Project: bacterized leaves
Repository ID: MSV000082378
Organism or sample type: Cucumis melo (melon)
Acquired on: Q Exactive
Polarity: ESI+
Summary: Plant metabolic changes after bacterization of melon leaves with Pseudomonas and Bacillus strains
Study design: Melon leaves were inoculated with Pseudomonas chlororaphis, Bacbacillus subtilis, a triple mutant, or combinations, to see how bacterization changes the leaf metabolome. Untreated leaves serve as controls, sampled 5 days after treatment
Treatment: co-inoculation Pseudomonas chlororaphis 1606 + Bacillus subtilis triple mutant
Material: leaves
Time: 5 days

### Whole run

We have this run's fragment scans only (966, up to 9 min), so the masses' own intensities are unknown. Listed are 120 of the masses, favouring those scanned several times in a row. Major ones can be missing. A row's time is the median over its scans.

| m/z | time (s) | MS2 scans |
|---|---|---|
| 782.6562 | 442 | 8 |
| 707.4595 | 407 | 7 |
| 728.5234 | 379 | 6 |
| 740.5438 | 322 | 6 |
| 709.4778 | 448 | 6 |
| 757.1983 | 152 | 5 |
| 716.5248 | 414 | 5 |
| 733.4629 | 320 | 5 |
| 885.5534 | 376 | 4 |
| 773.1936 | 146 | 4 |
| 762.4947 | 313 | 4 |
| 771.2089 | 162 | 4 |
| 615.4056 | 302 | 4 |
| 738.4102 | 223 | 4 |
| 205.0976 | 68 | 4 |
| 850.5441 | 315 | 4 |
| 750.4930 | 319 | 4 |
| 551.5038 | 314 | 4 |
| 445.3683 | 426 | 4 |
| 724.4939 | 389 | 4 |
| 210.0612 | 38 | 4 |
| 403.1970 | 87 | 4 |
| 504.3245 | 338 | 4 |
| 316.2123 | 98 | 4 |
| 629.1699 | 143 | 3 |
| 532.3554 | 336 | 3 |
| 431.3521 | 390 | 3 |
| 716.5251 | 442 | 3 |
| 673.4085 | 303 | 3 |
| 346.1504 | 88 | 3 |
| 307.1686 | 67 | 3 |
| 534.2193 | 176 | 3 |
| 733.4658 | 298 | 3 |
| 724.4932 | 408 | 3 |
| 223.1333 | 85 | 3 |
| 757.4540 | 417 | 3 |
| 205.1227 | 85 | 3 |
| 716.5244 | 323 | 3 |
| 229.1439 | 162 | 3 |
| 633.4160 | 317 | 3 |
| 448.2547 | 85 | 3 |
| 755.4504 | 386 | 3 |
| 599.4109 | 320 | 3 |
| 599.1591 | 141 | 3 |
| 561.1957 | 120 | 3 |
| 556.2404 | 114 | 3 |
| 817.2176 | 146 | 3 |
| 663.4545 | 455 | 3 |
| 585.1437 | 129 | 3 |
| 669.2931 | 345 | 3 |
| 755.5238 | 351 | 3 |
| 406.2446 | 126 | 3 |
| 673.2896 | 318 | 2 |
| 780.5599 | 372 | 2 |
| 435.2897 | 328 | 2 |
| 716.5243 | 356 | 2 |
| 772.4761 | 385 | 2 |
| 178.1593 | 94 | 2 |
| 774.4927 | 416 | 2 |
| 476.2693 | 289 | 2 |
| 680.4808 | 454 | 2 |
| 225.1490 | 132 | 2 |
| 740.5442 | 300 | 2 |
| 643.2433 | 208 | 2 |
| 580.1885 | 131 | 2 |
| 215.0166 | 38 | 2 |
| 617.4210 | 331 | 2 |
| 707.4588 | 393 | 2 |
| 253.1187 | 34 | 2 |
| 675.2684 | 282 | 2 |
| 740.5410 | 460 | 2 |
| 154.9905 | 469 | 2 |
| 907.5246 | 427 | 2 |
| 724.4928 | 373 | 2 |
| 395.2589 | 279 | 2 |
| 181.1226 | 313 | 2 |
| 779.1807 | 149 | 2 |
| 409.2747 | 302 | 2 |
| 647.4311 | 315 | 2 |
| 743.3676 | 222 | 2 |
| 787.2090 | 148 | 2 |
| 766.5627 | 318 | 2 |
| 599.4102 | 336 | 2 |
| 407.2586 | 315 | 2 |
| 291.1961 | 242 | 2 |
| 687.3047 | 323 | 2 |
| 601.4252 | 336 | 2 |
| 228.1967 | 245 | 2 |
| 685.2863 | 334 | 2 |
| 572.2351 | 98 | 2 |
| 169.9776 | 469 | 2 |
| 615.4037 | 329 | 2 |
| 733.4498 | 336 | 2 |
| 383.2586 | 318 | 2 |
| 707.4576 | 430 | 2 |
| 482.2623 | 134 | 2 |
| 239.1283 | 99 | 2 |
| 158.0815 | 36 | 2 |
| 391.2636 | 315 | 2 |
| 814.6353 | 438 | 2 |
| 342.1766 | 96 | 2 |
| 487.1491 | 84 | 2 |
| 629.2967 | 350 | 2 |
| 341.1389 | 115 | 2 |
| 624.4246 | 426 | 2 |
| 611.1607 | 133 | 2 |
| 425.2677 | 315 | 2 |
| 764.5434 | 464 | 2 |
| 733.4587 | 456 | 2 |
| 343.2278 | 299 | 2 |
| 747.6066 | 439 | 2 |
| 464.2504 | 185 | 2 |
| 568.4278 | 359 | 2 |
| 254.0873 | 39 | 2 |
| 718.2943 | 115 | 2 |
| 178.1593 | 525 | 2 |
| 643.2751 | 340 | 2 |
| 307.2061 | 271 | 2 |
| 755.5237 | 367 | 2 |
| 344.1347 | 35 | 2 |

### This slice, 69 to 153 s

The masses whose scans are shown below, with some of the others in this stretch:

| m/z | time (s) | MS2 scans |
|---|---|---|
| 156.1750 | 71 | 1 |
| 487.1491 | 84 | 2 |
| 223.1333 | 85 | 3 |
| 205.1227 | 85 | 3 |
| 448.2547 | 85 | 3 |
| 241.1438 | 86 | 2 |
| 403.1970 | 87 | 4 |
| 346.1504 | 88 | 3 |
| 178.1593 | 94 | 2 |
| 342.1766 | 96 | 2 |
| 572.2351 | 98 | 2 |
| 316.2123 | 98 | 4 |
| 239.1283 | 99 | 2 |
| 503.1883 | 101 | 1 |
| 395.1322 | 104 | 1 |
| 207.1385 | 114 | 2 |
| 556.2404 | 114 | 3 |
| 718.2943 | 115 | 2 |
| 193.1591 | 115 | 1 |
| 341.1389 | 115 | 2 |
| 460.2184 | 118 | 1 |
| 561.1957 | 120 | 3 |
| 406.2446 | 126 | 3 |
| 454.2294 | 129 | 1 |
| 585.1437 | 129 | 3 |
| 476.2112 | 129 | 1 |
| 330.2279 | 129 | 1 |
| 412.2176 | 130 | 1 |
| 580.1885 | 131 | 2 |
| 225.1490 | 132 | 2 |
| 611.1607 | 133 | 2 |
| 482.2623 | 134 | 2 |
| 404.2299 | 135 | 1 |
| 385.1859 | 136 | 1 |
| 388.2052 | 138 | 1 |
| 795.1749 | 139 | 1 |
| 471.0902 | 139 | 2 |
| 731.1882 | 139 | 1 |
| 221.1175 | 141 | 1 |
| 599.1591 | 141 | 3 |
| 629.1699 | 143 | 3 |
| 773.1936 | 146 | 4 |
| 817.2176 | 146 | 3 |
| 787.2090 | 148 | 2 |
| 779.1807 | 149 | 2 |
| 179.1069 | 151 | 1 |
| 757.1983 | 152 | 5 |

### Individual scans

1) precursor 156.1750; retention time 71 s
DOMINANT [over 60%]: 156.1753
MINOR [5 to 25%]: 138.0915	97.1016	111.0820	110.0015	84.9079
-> The ion is C10H22N+.

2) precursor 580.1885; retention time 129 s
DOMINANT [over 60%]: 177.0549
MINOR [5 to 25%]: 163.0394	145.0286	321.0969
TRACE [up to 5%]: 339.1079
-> Tentative composition C23H34NO16+. Another ion of the same compound would help confirm this.
Fragment ions: 145.0286: C9H5O2+; 163.0394: C9H7O3+; 177.0549: C10H9O3+; 321.0969: C16H17O7+; 339.1079: C16H19O8+

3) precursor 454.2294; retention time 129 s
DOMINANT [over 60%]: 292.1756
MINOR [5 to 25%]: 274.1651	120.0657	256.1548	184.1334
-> The ion is C19H36NO11+. Class: Fatty Acyls.
Fragment ions: 120.0657: C4H10NO3+; 184.1334: C10H18NO2+; 256.1548: C13H22NO4+; 274.1651: C13H24NO5+; 292.1756: C13H26NO6+

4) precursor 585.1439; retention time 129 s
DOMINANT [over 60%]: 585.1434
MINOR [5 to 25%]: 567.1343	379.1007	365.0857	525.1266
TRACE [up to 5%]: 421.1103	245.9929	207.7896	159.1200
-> C23H30NaO16+; most likely C23H30O16 as [M+Na]+. No structure assigned.
Fragment ions: 379.1007: C16H20NaO9+; 421.1103: C18H22NaO10+; 525.1266: C23H25O14+; 567.1343: C23H28NaO15+ (loss of H2O); 585.1434: precursor

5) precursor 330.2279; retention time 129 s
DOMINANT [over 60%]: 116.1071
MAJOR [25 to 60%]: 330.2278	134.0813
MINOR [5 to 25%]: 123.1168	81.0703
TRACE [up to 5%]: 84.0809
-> C17H32NO5+; most likely C17H31NO5 as [M+H]+. No structure assigned. Class: Fatty Acyls.
Fragment ions: 81.0703: C6H9+; 84.0809: C5H10N+; 116.1071: C6H14NO+; 123.1168: C9H15+; 134.0813: C5H12NO3+; 330.2278: precursor
Ranked candidates for C17H31NO5 [M+H]+: COCCN1C(C)(C)CC(OC(=O)CCCC(=O)O)CC1(C)C (in silico), p=0.09; COCCN1C(C)(C)CC(OC(=O)CCC(=O)OC)CC1(C)C (in silico), p=0.06; something else, p=0.85

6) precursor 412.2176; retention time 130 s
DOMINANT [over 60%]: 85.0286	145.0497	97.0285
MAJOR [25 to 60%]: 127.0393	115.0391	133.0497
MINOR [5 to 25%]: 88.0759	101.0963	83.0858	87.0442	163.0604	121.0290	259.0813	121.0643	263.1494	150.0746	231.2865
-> The ion is C17H34NO10+. Class: Fatty Acyls.
Fragment ions: 83.0858: C6H11+; 85.0286: C4H5O2+; 87.0442: C4H7O2+; 97.0285: C5H5O2+; 101.0963: C6H13O+; 115.0391: C5H7O3+; 121.0290: C7H5O2+; 121.0643: C8H9O+; 127.0393: C6H7O3+; 133.0497: C5H9O4+; 145.0497: C6H9O4+; 163.0604: C6H11O5+; 263.1494: C12H23O6+

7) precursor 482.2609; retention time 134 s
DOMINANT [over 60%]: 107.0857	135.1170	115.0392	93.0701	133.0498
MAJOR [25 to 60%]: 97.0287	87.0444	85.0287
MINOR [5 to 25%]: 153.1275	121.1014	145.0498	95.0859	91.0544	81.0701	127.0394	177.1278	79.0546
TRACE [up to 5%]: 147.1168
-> C21H40NO11+; most likely C21H36O11 as [M+NH4]+. No structure assigned. Class: Prenol lipids.
Fragment ions: 79.0546: C6H7+; 81.0701: C6H9+; 85.0287: C4H5O2+; 87.0444: C4H7O2+; 91.0544: C7H7+; 93.0701: C7H9+; 95.0859: C7H11+; 97.0287: C5H5O2+; 107.0857: C8H11+; 115.0392: C5H7O3+; 121.1014: C9H13+; 127.0394: C6H7O3+; 133.0498: C5H9O4+; 135.1170: C10H15+; 145.0498: C6H9O4+; 147.1168: C11H15+; 153.1275: C10H17O+; 177.1278: C12H17O+

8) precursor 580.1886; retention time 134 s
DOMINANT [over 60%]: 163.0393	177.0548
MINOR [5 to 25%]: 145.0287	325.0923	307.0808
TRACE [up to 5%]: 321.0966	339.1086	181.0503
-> Comes out with scan 4, and together they fit one molecule, C23H30O16, as [M+Na]+ there and [M+NH4]+ here. So this ion is probably C23H34NO16+.
Fragment ions: 145.0287: C9H5O2+; 163.0393: C9H7O3+; 177.0548: C10H9O3+; 181.0503: C9H9O4+; 307.0808: C15H15O7+; 321.0966: C16H17O7+; 325.0923: C15H17O8+; 339.1086: C16H19O8+

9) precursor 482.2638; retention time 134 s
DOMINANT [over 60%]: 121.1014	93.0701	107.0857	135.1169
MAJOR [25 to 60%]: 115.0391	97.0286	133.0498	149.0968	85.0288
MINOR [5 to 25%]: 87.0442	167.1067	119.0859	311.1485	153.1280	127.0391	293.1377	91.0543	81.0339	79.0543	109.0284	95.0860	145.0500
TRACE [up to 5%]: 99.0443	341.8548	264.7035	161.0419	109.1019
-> Small ions: 153.1280 C10H17O+, 149.0968 C10H13O+, 135.1169 C10H15+, 133.0498 C5H9O4+, 127.0391 C6H7O3+, 121.1014 C9H13+, 119.0859 C9H11+, 115.0391 C5H7O3+, 109.0284 C6H5O2+, 107.0857 C8H11+, 97.0286 C5H5O2+, 95.0860 C7H11+, 93.0701 C7H9+, 91.0543 C7H7+, 87.0442 C4H7O2+, 85.0288 C4H5O2+, 81.0339 C5H5O+, 79.0543 C6H7+. No formula scored well. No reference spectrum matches.

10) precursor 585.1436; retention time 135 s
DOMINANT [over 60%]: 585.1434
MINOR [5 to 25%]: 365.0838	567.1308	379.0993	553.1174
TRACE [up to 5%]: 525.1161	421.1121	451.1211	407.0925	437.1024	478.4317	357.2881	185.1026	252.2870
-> C23H30NaO16+; most likely C23H30O16 as [M+Na]+. No structure assigned. A better scan would help confirm this.
Fragment ions: 365.0838: C15H18NaO9+; 379.0993: C16H20NaO9+; 451.1211: C19H24NaO11+; 553.1174: C22H26NaO15+ (loss of CH4O); 567.1308: C23H28NaO15+ (loss of H2O); 585.1434: precursor

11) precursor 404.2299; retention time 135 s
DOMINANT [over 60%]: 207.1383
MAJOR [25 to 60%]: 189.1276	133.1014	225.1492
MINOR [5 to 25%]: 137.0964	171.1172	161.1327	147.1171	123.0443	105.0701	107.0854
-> C19H34NO8+; most likely C19H30O8 as [M+NH4]+. No structure assigned.
Fragment ions: 105.0701: C8H9+; 107.0854: C8H11+; 123.0443: C7H7O2+; 133.1014: C10H13+; 137.0964: C9H13O+; 147.1171: C11H15+; 161.1327: C12H17+; 171.1172: C13H15+; 189.1276: C13H17O+; 207.1383: C13H19O2+; 225.1492: C13H21O3+

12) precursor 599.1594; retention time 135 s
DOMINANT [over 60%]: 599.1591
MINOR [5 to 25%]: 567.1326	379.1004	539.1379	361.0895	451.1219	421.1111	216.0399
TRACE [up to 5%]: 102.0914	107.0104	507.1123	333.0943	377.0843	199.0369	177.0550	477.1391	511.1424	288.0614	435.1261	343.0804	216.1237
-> C24H32NaO16+; most likely C24H32O16 as [M+Na]+. No structure assigned.
Fragment ions: 107.0104: C4H4NaO2+; 177.0550: C10H9O3+; 199.0369: C10H8NaO3+; 216.0399: C10H9NaO4+•; 333.0943: C15H18NaO7+; 343.0804: C16H16NaO7+; 361.0895: C16H18NaO8+; 377.0843: C16H18NaO9+; 379.1004: C16H20NaO9+; 421.1111: C18H22NaO10+; 435.1261: C19H24NaO10+; 451.1219: C19H24NaO11+; 511.1424: C21H28NaO13+ (loss of C3H4O3); 539.1379: C22H28NaO14+ (loss of C2H4O2); 567.1326: C23H28NaO15+ (loss of CH4O); 599.1591: precursor

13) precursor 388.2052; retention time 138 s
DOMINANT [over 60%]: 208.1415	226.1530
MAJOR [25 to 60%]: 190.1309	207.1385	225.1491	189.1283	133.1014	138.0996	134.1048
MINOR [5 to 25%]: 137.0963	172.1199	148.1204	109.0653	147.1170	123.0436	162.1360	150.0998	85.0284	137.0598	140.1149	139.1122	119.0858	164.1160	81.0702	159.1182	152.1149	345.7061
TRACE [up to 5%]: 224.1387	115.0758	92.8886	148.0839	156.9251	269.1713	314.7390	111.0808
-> The ion is C19H31O8+. The selected precursor is its M+1 isotope peak.

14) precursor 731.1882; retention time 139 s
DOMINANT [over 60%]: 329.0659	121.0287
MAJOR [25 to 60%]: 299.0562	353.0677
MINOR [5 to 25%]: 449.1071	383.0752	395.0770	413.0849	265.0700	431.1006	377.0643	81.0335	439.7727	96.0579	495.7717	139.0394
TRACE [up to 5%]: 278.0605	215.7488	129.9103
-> Small ions: 139.0394 C7H7O3+, 81.0335 C5H5O+. Candidate ion formulas, none certain: C40H31N2O12+ 0.24. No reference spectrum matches.

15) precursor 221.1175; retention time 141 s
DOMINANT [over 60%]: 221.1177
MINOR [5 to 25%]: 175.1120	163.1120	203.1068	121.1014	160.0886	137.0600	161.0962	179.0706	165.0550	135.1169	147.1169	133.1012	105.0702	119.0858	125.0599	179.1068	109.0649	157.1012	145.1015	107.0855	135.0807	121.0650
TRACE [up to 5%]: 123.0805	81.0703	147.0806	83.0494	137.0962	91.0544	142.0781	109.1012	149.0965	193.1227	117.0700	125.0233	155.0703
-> C13H17O3+; most likely C13H16O3 as [M+H]+. No structure assigned.
Fragment ions: 81.0703: C6H9+; 83.0494: C5H7O+; 91.0544: C7H7+; 105.0702: C8H9+; 107.0855: C8H11+; 109.0649: C7H9O+; 109.1012: C8H13+; 117.0700: C9H9+; 119.0858: C9H11+; 121.0650: C8H9O+; 121.1014: C9H13+; 123.0805: C8H11O+ (loss of C5H6O2); 125.0233: C6H5O3+ (loss of C7H12); 125.0599: C7H9O2+ (loss of C6H8O); 133.1012: C10H13+ (loss of C3H4O3); 135.0807: C9H11O+ (loss of C4H6O2); 135.1169: C10H15+ (loss of C3H2O3); 137.0600: C8H9O2+ (loss of C5H8O); 137.0962: C9H13O+ (loss of C4H4O2); 142.0781: C11H10+•; 145.1015: C11H13+ (loss of C2H4O3); 147.0806: C10H11O+ (loss of C3H6O2); 147.1169: C11H15+ (loss of C2H2O3); 149.0965: C10H13O+ (loss of C3H4O2); 155.0703: C8H11O3+ (loss of C5H6); 157.1012: C12H13+ (loss of CH2O2 + H2O); 160.0886: C11H12O+•; 161.0962: C11H13O+ (loss of C2H4O2); 163.1120: C11H15O+ (loss of C2H2O2); 165.0550: C9H9O3+ (loss of C4H8); 175.1120: C12H15O+ (loss of CH2O2); 179.0706: C10H11O3+ (loss of C3H6); 179.1068: C11H15O2+ (loss of C2H2O); 193.1227: C12H17O2+ (loss of CO); 203.1068: C13H15O2+ (loss of H2O); 221.1177: precursor

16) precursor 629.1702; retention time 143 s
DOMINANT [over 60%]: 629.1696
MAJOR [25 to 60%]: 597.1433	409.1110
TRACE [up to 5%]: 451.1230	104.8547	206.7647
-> Tentative composition C25H34NaO17+.
Fragment ions: 409.1110: C17H22NaO10+; 597.1433: C24H30NaO16+ (loss of CH4O); 629.1696: precursor

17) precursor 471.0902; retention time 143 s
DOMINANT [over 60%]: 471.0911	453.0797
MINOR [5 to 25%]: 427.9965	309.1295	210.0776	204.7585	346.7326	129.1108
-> Tentative composition C21H20NaO11+. Possibly formed in the source.
Fragment ions: 453.0797: C21H18NaO10+ (loss of H2O); 471.0911: precursor

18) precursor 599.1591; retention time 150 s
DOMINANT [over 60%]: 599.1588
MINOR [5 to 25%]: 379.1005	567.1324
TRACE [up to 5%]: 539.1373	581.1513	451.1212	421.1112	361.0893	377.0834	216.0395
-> C24H32NaO16+; most likely C24H32O16 as [M+Na]+. No structure assigned.
Fragment ions: 361.0893: C16H18NaO8+; 377.0834: C16H18NaO9+; 379.1005: C16H20NaO9+; 421.1112: C18H22NaO10+; 451.1212: C19H24NaO11+; 539.1373: C22H28NaO14+ (loss of C2H4O2); 567.1324: C23H28NaO15+ (loss of CH4O); 599.1588: precursor

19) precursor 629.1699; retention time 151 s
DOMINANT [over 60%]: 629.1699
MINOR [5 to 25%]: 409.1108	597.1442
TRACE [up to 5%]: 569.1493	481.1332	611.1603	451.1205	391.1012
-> C25H34NaO17+; most likely C25H34O17 as [M+Na]+. No structure assigned.
Fragment ions: 409.1108: C17H22NaO10+; 451.1205: C19H24NaO11+; 569.1493: C23H30NaO15+ (loss of C2H4O2); 597.1442: C24H30NaO16+ (loss of CH4O); 611.1603: C25H32NaO16+ (loss of H2O); 629.1699: precursor

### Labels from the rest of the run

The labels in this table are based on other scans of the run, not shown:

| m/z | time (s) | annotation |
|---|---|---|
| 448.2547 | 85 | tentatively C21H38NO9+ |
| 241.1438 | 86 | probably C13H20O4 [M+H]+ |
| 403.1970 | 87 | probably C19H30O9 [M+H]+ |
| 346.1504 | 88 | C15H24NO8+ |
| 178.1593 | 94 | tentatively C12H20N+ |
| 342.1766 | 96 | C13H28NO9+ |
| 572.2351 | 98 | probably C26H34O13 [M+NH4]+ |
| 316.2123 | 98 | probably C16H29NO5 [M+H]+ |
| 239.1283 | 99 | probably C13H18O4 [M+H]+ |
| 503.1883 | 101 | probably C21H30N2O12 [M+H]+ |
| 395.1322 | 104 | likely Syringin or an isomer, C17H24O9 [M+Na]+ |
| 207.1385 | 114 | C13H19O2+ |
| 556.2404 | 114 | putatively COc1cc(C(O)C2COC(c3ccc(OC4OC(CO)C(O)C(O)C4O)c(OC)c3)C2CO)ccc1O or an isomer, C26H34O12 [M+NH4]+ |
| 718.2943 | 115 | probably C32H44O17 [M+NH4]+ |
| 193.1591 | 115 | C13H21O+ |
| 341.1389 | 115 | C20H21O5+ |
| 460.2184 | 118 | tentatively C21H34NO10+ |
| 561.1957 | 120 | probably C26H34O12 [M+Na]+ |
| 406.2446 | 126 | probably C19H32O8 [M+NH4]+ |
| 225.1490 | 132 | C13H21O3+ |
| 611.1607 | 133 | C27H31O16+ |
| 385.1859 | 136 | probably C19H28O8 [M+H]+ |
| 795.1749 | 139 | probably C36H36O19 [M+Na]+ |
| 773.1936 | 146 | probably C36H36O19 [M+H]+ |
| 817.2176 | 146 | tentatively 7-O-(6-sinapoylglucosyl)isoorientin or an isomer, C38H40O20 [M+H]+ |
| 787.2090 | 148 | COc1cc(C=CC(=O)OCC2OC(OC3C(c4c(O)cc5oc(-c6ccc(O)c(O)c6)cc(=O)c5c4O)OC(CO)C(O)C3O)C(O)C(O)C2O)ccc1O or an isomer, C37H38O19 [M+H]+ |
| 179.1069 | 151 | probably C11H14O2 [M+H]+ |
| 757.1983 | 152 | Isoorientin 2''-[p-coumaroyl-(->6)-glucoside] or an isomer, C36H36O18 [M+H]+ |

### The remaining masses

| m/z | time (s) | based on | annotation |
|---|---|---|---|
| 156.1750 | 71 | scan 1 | probably C10H22N+ |
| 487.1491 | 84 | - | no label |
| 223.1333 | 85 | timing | probably [M+H-H2O]+ of the molecule that gives 241.1438 (C13H20O4) |
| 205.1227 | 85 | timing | probably [M+H-2H2O]+ of the molecule that gives 241.1438 (C13H20O4) |
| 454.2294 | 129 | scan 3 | C19H36NO11+ |
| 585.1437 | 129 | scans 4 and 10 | probably C23H30O16 [M+Na]+ |
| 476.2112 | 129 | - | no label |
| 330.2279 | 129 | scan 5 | probably C17H31NO5 [M+H]+ |
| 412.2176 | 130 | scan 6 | C17H34NO10+ |
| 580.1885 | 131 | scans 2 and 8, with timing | probably [M+NH4]+ of the molecule that gives 585.1437 (C23H30O16) |
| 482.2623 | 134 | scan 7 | probably C21H36O11 [M+NH4]+ |
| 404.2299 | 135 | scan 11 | probably C19H30O8 [M+NH4]+ |
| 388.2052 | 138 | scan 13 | perhaps an isotope peak of C19H31O8+ |
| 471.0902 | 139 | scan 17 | tentatively C21H20NaO11+ |
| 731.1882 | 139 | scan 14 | no label |
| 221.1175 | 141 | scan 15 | probably C13H16O3 [M+H]+ |
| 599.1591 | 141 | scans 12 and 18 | probably C24H32O16 [M+Na]+ |
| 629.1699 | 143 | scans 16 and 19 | probably C25H34O17 [M+Na]+ |
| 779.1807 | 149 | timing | probably [M+Na]+ of the molecule that gives 757.1983 (C36H36O18) |

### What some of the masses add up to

- At 86 s, 3 masses probably come from one molecule, C13H20O4: 241.1438 [M+H]+, 223.1333 [M+H-H2O]+ and 205.1227 [M+H-2H2O]+.
- At 129 s, 2 masses probably come from one molecule, C23H30O16: 585.1437 [M+Na]+ and 580.1885 [M+NH4]+.
- At 152 s, 2 masses probably come from one molecule, Isoorientin 2''-[p-coumaroyl-(->6)-glucoside] or an isomer (C36H36O18): 757.1983 [M+H]+ and 779.1807 [M+Na]+.